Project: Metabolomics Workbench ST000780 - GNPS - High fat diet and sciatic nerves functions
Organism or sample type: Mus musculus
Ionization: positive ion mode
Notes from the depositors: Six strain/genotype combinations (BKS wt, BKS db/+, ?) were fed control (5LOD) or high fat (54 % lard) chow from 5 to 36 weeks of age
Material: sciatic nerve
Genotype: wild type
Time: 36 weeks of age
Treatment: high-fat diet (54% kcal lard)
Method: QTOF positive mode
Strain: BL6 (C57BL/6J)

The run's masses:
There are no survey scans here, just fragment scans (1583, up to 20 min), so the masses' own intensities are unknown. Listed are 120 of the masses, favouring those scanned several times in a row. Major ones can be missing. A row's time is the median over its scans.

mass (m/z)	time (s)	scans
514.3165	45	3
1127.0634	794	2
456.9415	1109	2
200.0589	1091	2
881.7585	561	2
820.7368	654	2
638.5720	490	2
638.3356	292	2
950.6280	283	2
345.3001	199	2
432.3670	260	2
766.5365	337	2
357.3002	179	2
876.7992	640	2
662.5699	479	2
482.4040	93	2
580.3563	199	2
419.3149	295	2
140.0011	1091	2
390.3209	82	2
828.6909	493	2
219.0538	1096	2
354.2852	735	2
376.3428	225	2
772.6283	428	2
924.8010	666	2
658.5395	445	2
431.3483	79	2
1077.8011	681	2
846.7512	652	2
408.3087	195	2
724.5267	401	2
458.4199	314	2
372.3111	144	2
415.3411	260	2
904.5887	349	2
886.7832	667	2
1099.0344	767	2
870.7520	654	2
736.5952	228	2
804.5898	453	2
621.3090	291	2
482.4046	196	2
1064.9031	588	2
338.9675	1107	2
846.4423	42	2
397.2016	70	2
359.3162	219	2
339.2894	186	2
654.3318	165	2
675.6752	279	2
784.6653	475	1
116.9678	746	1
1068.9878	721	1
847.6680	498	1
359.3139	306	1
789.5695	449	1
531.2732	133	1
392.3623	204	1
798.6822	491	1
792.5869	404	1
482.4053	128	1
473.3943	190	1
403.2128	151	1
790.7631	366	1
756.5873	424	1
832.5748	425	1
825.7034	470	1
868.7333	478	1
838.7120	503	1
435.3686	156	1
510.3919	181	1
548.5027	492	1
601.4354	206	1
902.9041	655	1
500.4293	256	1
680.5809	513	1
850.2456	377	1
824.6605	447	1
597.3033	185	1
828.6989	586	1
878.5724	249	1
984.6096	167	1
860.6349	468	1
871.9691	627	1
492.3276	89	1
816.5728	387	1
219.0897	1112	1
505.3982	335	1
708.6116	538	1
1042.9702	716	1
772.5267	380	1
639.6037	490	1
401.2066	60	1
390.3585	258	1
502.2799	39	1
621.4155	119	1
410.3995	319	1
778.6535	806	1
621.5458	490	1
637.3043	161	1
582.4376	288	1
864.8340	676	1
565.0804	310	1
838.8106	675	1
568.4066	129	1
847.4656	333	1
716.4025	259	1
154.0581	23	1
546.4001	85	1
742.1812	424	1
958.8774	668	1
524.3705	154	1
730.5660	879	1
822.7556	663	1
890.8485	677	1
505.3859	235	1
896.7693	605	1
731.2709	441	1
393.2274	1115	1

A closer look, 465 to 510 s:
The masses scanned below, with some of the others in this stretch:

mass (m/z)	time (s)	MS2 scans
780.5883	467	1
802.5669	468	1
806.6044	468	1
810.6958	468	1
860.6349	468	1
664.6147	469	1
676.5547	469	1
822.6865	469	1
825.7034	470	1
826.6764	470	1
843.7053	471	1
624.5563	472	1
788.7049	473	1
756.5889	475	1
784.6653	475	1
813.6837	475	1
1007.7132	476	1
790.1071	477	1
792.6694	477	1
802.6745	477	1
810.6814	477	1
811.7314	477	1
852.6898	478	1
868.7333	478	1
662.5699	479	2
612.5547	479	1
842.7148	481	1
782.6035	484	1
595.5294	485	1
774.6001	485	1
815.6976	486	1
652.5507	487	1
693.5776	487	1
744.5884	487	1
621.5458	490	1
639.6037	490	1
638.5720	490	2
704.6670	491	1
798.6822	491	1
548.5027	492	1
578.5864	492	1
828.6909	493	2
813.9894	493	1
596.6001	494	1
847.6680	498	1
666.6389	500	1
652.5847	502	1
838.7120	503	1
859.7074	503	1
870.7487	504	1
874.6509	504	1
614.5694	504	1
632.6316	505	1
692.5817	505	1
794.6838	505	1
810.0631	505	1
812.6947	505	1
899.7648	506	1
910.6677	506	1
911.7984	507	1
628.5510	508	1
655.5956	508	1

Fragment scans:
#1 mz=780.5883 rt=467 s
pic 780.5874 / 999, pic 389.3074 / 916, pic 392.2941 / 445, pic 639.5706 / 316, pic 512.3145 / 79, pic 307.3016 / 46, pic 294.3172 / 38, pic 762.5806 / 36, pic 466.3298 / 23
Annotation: Tentatively the lipid PE O-40:5 (C45H82NO7P, [M+H]+).
Fragment ions: m/z 294.3172 C20H40N+; m/z 307.3016 C21H39O+; m/z 512.3145 C27H47NO6P+; m/z 639.5706 C43H75O3+ (loss of C2H8NO4P); m/z 780.5874 precursor

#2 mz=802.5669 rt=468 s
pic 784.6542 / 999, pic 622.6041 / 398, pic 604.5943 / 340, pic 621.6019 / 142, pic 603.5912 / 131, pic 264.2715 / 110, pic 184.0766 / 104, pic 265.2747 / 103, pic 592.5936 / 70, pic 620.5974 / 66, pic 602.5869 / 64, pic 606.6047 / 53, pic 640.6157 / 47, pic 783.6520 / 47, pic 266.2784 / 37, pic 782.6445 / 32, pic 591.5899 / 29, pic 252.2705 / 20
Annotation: Appears at about the same time as scan 1, and together they fit one molecule, C45H82NO7P, as [M+H]+ there and [M+Na]+ here. So this ion is probably C45H82NNaO7P+.

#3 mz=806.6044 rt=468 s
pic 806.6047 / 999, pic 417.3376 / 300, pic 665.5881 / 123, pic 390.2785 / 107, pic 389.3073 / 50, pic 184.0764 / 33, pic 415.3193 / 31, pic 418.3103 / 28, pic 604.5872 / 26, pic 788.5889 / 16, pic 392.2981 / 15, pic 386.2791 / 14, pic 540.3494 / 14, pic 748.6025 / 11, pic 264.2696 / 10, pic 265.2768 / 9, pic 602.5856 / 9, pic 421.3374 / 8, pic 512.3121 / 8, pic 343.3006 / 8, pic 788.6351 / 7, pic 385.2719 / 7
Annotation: Composition C47H85NO7P+; not identified further. Class: Glycerophospholipids.
Fragment ions: m/z 184.0764 C12H10NO+; m/z 415.3193 C27H43O3+; m/z 417.3376 C27H45O3+; m/z 665.5881 C45H77O3+ (loss of C2H8NO4P); m/z 806.6047 precursor

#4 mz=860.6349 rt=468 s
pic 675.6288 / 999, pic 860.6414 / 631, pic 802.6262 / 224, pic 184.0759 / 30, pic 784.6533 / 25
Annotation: Composition C47H91NO10P+; not identified further. Class: Glycerophospholipids.
Fragment ions: m/z 675.6288 C44H83O4+ (loss of C3H8NO6P); m/z 860.6414 precursor

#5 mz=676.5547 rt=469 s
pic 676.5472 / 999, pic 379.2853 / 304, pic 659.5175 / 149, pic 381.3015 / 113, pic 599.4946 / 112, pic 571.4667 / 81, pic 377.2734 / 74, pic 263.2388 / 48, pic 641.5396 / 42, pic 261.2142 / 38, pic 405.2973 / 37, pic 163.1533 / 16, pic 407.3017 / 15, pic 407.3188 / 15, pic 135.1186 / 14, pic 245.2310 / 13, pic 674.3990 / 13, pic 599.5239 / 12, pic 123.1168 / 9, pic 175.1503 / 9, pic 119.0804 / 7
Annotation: Composition C41H74NO6+; not identified further. Class: Glycerolipids.
Fragment ions: m/z 263.2388 C18H31O+; m/z 379.2853 C23H39O4+; m/z 381.3015 C23H41O4+; m/z 405.2973 C25H41O4+; m/z 407.3188 C25H43O4+; m/z 599.4946 C38H65NO4+•; m/z 599.5239 C36H71O6+ (loss of C5H3N); m/z 641.5396 C41H71NO4+•; m/z 676.5472 precursor

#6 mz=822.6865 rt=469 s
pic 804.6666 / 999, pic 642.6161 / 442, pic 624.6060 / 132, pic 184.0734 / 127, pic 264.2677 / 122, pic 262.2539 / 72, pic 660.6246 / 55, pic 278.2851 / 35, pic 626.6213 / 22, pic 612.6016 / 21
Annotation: Ion C49H92NO8+, likely [M+H]+ of C49H91NO8; structure open. Class: Sphingolipids.
Fragment ions: m/z 262.2539 C18H32N+; m/z 264.2677 C18H34N+; m/z 624.6060 C43H78NO+ (loss of C6H14O7); m/z 660.6246 C43H82NO3+ (loss of C6H10O5); m/z 804.6666 C49H90NO7+ (loss of H2O)

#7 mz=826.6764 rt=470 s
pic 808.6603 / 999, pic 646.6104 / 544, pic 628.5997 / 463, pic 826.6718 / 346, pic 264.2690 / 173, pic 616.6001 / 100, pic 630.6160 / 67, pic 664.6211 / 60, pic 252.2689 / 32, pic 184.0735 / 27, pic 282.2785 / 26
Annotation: Composition C48H92NO9+; not identified further.
Fragment ions: m/z 264.2690 C18H34N+; m/z 616.6001 C41H78NO2+; m/z 630.6160 C42H80NO2+ (loss of C6H12O7); m/z 646.6104 C42H80NO3+ (loss of C6H12O6); m/z 664.6211 C42H82NO4+ (loss of C6H10O5); m/z 826.6718 precursor

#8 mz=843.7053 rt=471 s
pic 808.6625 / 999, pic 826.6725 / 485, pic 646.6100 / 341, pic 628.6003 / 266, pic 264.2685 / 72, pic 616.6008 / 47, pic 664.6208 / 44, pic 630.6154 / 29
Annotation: [M+NH4]+ of HexCer 42:2;O3, C48H91NO9.
Fragment ions: m/z 264.2685 C18H34N+; m/z 616.6008 C41H78NO2+; m/z 646.6100 C42H80NO3+ (loss of C6H15NO6); m/z 664.6208 C42H82NO4+ (loss of C6H13NO5); m/z 808.6625 C48H90NO8+ (loss of H2O + NH3); m/z 826.6725 C48H92NO9+ (loss of NH3)

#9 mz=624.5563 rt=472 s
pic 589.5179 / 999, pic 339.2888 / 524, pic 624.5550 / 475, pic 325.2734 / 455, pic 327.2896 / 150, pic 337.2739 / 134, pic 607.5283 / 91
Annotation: DG 17:1_18:1, C38H70O5, [M+NH4]+; diacylglycerol by its class-specific fragments.
Fragment ions: m/z 325.2734 C20H37O3+; m/z 327.2896 C20H39O3+; m/z 337.2739 C21H37O3+; m/z 339.2888 C21H39O3+; m/z 589.5179 C38H69O4+ (loss of H2O + NH3); m/z 607.5283 C38H71O5+ (loss of NH3); m/z 624.5550 precursor

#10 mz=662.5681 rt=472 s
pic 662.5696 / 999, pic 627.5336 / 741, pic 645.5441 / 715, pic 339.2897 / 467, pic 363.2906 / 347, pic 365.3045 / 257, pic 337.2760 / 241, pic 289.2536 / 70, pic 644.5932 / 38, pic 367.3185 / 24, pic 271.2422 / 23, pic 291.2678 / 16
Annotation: Composition C41H76NO5+; not identified further. Class: Glycerolipids.
Fragment ions: m/z 289.2536 C20H33O+; m/z 339.2897 C21H39O3+; m/z 363.2906 C23H39O3+; m/z 365.3045 C23H41O3+; m/z 627.5336 C41H71O4+ (loss of H2O + NH3); m/z 645.5441 C41H73O5+ (loss of NH3); m/z 662.5696 precursor

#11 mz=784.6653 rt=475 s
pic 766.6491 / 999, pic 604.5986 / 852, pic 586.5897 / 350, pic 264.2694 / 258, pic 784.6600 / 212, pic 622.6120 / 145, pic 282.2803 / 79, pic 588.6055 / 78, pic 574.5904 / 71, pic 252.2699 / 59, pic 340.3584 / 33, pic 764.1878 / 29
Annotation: Composition C46H90NO8+; not identified further. Class: Sphingolipids.
Fragment ions: m/z 252.2699 C17H34N+; m/z 264.2694 C18H34N+; m/z 282.2803 C18H36NO+; m/z 574.5904 C39H76NO+; m/z 586.5897 C40H76NO+ (loss of C6H14O7); m/z 588.6055 C40H78NO+ (loss of C6H12O7); m/z 604.5986 C40H78NO2+ (loss of C6H12O6); m/z 622.6120 C40H80NO3+ (loss of C6H10O5); m/z 784.6600 precursor

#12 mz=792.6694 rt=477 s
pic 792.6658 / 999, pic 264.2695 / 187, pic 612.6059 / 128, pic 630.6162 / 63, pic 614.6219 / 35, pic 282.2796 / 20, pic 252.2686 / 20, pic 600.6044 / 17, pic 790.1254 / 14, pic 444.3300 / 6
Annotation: Tentatively the lipid HexCer 42:2;O2 (C48H91NO8, [M+H-H2O]+).
Fragment ions: m/z 252.2686 C17H34N+; m/z 264.2695 C18H34N+; m/z 282.2796 C18H36NO+; m/z 600.6044 C41H78NO+ (loss of C7H12O6); m/z 612.6059 C42H78NO+ (loss of C6H12O6); m/z 614.6219 C42H80NO+ (loss of C6H10O6); m/z 630.6162 C42H80NO2+ (loss of C6H10O5); m/z 792.6658 precursor

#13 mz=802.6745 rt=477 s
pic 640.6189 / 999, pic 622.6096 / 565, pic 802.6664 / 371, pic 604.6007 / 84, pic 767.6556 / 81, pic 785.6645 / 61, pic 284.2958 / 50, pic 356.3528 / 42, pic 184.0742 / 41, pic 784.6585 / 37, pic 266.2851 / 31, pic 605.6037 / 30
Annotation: Likely the lipid HexCer 40:0;O3 (C46H91NO9, [M+H]+).
Fragment ions: m/z 284.2958 C18H38NO+; m/z 356.3528 C22H46NO2+; m/z 604.6007 C40H78NO2+ (loss of C6H14O7); m/z 622.6096 C40H80NO3+ (loss of C6H12O6); m/z 640.6189 C44H80O2+•

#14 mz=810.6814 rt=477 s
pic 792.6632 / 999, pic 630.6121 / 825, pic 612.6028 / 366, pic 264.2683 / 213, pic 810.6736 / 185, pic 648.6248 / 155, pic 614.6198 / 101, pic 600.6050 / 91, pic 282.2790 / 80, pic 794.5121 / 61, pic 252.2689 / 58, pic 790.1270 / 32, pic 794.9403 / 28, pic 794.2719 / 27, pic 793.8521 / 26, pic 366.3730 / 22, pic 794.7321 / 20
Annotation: Appears at about the same time as scan 12, and together they fit one molecule, C48H91NO8, as [M+H-H2O]+ there and [M+H]+ here. The ion is then C48H92NO8+.
Fragment ions: m/z 252.2689 C17H34N+; m/z 264.2683 C18H34N+; m/z 282.2790 C18H36NO+; m/z 600.6050 C41H78NO+; m/z 614.6198 C42H80NO+ (loss of C6H12O7); m/z 630.6121 C46H78+•; m/z 648.6248 C42H82NO3+ (loss of C6H10O5); m/z 810.6736 precursor

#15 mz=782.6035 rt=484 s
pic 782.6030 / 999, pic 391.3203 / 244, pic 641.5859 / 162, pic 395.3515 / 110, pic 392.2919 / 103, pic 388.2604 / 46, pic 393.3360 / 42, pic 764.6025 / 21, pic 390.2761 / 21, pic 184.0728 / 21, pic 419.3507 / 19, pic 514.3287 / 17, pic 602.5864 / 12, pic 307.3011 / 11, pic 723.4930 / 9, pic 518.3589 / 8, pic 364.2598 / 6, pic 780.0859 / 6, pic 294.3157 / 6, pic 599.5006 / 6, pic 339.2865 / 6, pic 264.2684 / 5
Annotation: Composition C45H85NO7P+; not identified further. Class: Glycerophospholipids.
Fragment ions: m/z 184.0728 C5H15NO4P+; m/z 307.3011 C21H39O+; m/z 388.2604 C20H39NO4P+; m/z 390.2761 C20H41NO4P+; m/z 391.3203 C25H43O3+; m/z 392.2919 C20H43NO4P+; m/z 393.3360 C25H45O3+; m/z 395.3515 C25H47O3+; m/z 419.3507 C27H47O3+; m/z 514.3287 C27H49NO6P+; m/z 602.5864 C40H76NO2+ (loss of C5H9O5P); m/z 641.5859 C43H77O3+ (loss of C2H8NO4P); m/z 782.6030 precursor

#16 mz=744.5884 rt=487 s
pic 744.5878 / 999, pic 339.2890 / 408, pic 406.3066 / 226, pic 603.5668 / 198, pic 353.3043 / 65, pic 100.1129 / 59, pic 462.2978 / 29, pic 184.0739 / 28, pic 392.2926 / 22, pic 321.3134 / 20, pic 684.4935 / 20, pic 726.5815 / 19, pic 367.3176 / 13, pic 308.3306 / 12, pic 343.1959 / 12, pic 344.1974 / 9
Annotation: Composition C42H83NO7P+; not identified further. Class: Glycerophospholipids.
Fragment ions: m/z 100.1129 C6H14N+; m/z 184.0739 C5H15NO4P+; m/z 321.3134 C22H41O+; m/z 339.2890 C21H39O3+; m/z 353.3043 C22H41O3+; m/z 406.3066 C21H45NO4P+; m/z 462.2978 C23H45NO6P+; m/z 726.5815 C42H81NO6P+ (loss of H2O); m/z 744.5878 precursor

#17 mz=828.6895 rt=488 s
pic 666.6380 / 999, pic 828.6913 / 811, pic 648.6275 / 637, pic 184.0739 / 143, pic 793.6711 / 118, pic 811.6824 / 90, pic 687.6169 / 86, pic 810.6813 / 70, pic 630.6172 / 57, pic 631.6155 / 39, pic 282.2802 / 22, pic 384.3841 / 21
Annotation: Ion C48H94NO9+, likely [M+H]+ of C48H93NO9; structure open. Class: Sphingolipids.
Fragment ions: m/z 630.6172 C42H80NO2+ (loss of C6H14O7); m/z 648.6275 C42H82NO3+ (loss of C6H12O6); m/z 666.6380 C42H84NO4+ (loss of C6H10O5); m/z 687.6169 C41H83O7+ (loss of C7H11NO2); m/z 810.6813 C48H92NO8+ (loss of H2O); m/z 828.6913 precursor

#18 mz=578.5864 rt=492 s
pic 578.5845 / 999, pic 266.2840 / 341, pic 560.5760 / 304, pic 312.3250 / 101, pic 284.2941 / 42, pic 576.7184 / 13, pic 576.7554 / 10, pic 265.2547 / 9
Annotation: Composition C38H76NO2+; not identified further.
Fragment ions: m/z 266.2840 C18H36N+; m/z 284.2941 C18H38NO+; m/z 312.3250 C20H42NO+; m/z 560.5760 C38H74NO+ (loss of H2O); m/z 578.5845 precursor

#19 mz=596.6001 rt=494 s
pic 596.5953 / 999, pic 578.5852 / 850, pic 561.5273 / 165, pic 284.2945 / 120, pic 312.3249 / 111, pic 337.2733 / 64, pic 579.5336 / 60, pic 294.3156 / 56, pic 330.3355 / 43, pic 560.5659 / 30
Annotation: Tentative composition C38H78NO3+. Another ion of the same compound would help confirm this.
Fragment ions: m/z 284.2945 C18H38NO+; m/z 294.3156 C20H40N+; m/z 312.3249 C20H42NO+; m/z 330.3355 C20H44NO2+; m/z 578.5852 C38H76NO2+ (loss of H2O); m/z 596.5953 precursor

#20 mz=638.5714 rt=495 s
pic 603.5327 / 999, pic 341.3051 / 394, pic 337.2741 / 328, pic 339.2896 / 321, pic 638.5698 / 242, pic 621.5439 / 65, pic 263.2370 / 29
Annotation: Fragments are those of a diacylglycerol. Mass fits DG 36:2, C39H72O5, as [M+NH4]+. Only the total of carbons and double bonds is known.
Fragment ions: m/z 337.2741 C21H37O3+; m/z 339.2896 C21H39O3+; m/z 341.3051 C21H41O3+; m/z 603.5327 C39H71O4+ (loss of H2O + NH3); m/z 621.5439 C39H73O5+ (loss of NH3); m/z 638.5698 precursor

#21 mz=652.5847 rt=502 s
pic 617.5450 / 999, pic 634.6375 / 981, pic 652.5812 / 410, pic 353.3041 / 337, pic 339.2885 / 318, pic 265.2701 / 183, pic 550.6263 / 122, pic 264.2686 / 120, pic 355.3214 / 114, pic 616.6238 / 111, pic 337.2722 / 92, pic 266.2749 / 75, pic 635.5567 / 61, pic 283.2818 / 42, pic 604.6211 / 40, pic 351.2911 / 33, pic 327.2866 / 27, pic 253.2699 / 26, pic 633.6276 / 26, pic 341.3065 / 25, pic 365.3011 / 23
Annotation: diacylglycerol; DG 37:2; C40H74O5; [M+NH4]+.
Fragment ions: m/z 264.2686 C18H34N+; m/z 337.2722 C21H37O3+; m/z 339.2885 C21H39O3+; m/z 353.3041 C22H41O3+; m/z 355.3214 C22H43O3+; m/z 635.5567 C40H75O5+ (loss of NH3); m/z 652.5812 precursor

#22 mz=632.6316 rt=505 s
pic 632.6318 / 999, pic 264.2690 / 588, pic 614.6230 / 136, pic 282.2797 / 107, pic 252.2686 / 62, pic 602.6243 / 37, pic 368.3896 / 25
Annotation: Composition C42H82NO2+; not identified further. Class: Sphingolipids.
Fragment ions: m/z 252.2686 C17H34N+; m/z 264.2690 C18H34N+; m/z 282.2797 C18H36NO+; m/z 368.3896 C24H50NO+; m/z 602.6243 C41H80NO+ (loss of CH2O); m/z 614.6230 C42H80NO+ (loss of H2O); m/z 632.6318 precursor

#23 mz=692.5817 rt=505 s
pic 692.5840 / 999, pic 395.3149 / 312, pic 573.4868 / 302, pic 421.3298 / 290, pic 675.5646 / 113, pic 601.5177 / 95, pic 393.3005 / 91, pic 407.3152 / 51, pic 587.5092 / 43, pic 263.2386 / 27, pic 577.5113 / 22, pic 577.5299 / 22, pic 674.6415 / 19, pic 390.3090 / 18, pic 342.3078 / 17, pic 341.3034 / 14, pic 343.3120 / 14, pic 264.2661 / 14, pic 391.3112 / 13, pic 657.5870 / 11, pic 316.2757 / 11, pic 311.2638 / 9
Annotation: Tentative composition C42H78NO6+.
Fragment ions: m/z 263.2386 C18H31O+; m/z 341.3034 C21H41O3+; m/z 393.3005 C24H41O4+; m/z 395.3149 C24H43O4+; m/z 407.3152 C25H43O4+; m/z 421.3298 C26H45O4+; m/z 573.4868 C37H65O4+ (loss of C5H13NO2); m/z 601.5177 C39H69O4+ (loss of C3H9NO2); m/z 692.5840 precursor

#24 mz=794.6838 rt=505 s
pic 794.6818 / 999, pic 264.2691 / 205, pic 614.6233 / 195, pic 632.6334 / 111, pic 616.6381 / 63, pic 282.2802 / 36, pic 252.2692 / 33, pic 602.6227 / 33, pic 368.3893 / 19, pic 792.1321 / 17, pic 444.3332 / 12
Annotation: Ion C48H92NO7+, likely [M+H-H2O]+ of C48H93NO8; structure open. Class: Sphingolipids.
Fragment ions: m/z 252.2692 C17H34N+; m/z 264.2691 C18H34N+; m/z 282.2802 C18H36NO+; m/z 368.3893 C24H50NO+; m/z 444.3332 C24H46NO6+; m/z 602.6227 C41H80NO+ (loss of C7H12O6); m/z 614.6233 C42H80NO+ (loss of C6H12O6); m/z 616.6381 C42H82NO+ (loss of C6H10O6); m/z 632.6334 C42H82NO2+ (loss of C6H10O5); m/z 794.6818 precursor

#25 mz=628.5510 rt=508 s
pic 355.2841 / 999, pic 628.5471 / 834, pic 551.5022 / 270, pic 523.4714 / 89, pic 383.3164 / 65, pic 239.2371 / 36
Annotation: Ion C37H74NO6+, likely [M+NH4]+ of C37H70O6; structure open. Class: Glycerolipids.
Fragment ions: m/z 355.2841 C21H39O4+; m/z 383.3164 C23H43O4+; m/z 523.4714 C33H63O4+ (loss of C4H11NO2); m/z 551.5022 C35H67O4+ (loss of C2H7NO2); m/z 628.5471 precursor

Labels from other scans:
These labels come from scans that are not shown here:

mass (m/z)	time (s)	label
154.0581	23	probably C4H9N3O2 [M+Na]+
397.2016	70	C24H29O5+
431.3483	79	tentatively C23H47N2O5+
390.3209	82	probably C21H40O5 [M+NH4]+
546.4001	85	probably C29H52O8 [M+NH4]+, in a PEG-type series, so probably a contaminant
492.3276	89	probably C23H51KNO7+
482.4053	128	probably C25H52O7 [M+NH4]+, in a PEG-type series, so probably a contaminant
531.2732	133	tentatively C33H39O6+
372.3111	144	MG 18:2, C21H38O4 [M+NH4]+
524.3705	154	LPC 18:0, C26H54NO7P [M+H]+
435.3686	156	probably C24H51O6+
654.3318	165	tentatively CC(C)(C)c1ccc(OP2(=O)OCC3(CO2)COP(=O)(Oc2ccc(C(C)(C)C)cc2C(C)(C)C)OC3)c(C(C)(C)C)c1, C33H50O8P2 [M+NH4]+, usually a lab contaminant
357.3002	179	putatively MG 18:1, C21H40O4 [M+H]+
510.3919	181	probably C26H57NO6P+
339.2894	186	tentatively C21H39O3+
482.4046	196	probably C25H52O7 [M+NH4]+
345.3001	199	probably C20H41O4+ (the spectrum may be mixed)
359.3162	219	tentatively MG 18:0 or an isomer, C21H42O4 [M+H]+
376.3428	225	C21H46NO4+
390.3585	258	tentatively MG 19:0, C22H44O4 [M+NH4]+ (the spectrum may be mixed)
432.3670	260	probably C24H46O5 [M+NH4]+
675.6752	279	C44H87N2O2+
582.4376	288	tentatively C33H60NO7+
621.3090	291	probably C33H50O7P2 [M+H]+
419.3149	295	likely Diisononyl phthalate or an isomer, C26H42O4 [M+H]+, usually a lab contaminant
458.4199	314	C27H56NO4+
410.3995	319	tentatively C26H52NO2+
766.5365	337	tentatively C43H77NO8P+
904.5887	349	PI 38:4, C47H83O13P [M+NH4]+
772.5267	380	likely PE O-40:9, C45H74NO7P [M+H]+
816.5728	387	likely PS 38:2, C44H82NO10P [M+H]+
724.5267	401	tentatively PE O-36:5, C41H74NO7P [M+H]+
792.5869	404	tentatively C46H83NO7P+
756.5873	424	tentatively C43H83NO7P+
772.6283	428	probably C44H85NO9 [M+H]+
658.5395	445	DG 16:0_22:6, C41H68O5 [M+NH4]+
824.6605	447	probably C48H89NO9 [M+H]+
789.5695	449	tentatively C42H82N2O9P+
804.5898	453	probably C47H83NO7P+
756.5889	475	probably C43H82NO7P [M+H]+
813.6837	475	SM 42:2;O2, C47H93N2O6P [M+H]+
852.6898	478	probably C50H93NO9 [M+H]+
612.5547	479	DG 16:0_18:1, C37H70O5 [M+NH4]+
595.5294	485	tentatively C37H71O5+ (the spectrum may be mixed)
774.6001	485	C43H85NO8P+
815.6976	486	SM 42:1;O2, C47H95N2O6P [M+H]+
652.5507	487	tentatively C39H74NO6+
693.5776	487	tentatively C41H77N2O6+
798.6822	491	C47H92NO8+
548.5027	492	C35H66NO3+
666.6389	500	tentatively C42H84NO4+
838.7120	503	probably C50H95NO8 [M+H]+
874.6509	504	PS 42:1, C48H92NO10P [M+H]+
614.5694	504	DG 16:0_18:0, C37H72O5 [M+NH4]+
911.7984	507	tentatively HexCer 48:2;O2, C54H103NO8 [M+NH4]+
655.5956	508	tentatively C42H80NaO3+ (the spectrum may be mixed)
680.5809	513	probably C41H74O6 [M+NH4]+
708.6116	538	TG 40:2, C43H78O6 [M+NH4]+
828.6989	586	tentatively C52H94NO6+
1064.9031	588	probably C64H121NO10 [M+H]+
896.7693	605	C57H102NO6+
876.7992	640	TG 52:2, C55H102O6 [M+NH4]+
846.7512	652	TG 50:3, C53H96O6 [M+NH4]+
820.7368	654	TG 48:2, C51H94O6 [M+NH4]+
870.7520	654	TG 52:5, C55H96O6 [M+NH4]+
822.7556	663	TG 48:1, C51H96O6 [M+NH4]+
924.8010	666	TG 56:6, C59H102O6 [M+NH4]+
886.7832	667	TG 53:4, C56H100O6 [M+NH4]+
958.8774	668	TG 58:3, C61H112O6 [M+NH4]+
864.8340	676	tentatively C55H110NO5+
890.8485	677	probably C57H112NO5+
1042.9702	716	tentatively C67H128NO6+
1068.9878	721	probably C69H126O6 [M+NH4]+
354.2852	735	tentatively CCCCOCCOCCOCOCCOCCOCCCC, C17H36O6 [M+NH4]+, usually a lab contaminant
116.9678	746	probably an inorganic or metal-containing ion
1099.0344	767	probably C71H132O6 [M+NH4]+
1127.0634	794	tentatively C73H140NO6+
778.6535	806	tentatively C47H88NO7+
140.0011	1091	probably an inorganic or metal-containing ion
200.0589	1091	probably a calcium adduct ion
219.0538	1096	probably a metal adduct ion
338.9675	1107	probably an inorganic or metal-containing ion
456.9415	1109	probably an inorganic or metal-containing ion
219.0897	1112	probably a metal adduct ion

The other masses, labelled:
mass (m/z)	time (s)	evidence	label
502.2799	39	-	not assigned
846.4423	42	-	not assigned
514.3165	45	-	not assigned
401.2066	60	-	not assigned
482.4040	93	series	probably a PEG-type polymer or detergent, in a series 44.026 Da apart in neutral mass
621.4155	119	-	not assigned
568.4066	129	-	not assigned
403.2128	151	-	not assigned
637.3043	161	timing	probably [M+H]+ of the molecule that gives 654.3318 (C33H50O8P2), usually a lab contaminant
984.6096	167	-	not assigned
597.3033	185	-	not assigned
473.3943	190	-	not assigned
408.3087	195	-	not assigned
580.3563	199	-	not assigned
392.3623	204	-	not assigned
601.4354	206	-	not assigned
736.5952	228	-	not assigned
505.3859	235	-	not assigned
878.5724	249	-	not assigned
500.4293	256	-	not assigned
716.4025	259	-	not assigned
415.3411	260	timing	probably [M+H]+ of the molecule that gives 432.3670 (C24H46O5)
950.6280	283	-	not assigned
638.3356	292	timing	probably [M+NH4]+ of the molecule that gives 621.3090 (C33H50O7P2)
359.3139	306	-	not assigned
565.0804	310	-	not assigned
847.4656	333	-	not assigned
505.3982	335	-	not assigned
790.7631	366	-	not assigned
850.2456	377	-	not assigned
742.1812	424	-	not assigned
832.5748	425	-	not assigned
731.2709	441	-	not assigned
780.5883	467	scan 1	tentatively PE O-40:5, C45H82NO7P [M+H]+
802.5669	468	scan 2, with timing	probably [M+Na]+ of the molecule that gives 780.5883 (tentatively PE O-40:5)
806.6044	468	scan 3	C47H85NO7P+
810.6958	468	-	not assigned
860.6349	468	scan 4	C47H91NO10P+
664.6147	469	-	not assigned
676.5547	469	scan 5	C41H74NO6+
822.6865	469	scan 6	probably C49H91NO8 [M+H]+
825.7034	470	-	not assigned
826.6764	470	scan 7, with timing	probably [M+H]+ of the molecule that gives 843.7053 (HexCer 42:2;O3)
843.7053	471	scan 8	HexCer 42:2;O3, C48H91NO9 [M+NH4]+
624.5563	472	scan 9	DG 17:1_18:1, C38H70O5 [M+NH4]+
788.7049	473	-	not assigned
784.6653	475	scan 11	C46H90NO8+
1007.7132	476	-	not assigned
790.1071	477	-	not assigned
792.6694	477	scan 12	tentatively HexCer 42:2;O2, C48H91NO8 [M+H-H2O]+
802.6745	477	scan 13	likely HexCer 40:0;O3, C46H91NO9 [M+H]+
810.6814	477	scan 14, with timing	probably [M+H]+ of the molecule that gives 792.6694 (tentatively HexCer 42:2;O2)
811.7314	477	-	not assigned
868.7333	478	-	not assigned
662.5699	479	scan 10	C41H76NO5+
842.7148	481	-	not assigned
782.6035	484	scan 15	C45H85NO7P+
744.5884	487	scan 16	C42H83NO7P+
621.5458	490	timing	probably [M+H]+ of the molecule that gives 638.5720 (DG 36:2)
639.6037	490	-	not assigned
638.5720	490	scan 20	DG 36:2, C39H72O5 [M+NH4]+
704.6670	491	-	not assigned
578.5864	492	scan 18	C38H76NO2+
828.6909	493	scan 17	probably C48H93NO9 [M+H]+
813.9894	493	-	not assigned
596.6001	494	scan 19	tentatively C38H78NO3+
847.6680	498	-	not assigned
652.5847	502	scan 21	DG 37:2, C40H74O5 [M+NH4]+
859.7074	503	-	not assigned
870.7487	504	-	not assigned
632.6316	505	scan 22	C42H82NO2+
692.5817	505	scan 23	tentatively C42H78NO6+
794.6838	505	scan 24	probably C48H93NO8 [M+H-H2O]+
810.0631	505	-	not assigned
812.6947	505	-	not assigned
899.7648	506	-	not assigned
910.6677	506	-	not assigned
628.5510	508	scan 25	probably C37H70O6 [M+NH4]+
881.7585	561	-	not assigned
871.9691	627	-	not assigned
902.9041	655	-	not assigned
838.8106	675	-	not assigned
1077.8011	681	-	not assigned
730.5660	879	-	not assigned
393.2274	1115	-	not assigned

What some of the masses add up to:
- At 165 s, 2 masses probably come from one molecule, tentatively CC(C)(C)c1ccc(OP2(=O)OCC3(CO2)COP(=O)(Oc2ccc(C(C)(C)C)cc2C(C)(C)C)OC3)c(C(C)(C)C)c1 (C33H50O8P2), usually a lab contaminant: 654.3318 [M+NH4]+ and 637.3043 [M+H]+.
- At 260 s, 2 masses probably come from one molecule, C24H46O5: 432.3670 [M+NH4]+ and 415.3411 [M+H]+.
- At 291 s, 2 masses probably come from one molecule, C33H50O7P2: 621.3090 [M+H]+ and 638.3356 [M+NH4]+.
- At 467 s, 2 masses probably come from one molecule, tentatively PE O-40:5 (C45H82NO7P): 780.5883 [M+H]+ and 802.5669 [M+Na]+.
- At 471 s, 2 masses probably come from one molecule, HexCer 42:2;O3 (C48H91NO9): 843.7053 [M+NH4]+ and 826.6764 [M+H]+.
- At 477 s, 2 masses probably come from one molecule, tentatively HexCer 42:2;O2 (C48H91NO8): 792.6694 [M+H-H2O]+ and 810.6814 [M+H]+.
- At 490 s, 2 masses probably come from one molecule, DG 36:2 (C39H72O5): 638.5720 [M+NH4]+ and 621.5458 [M+H]+.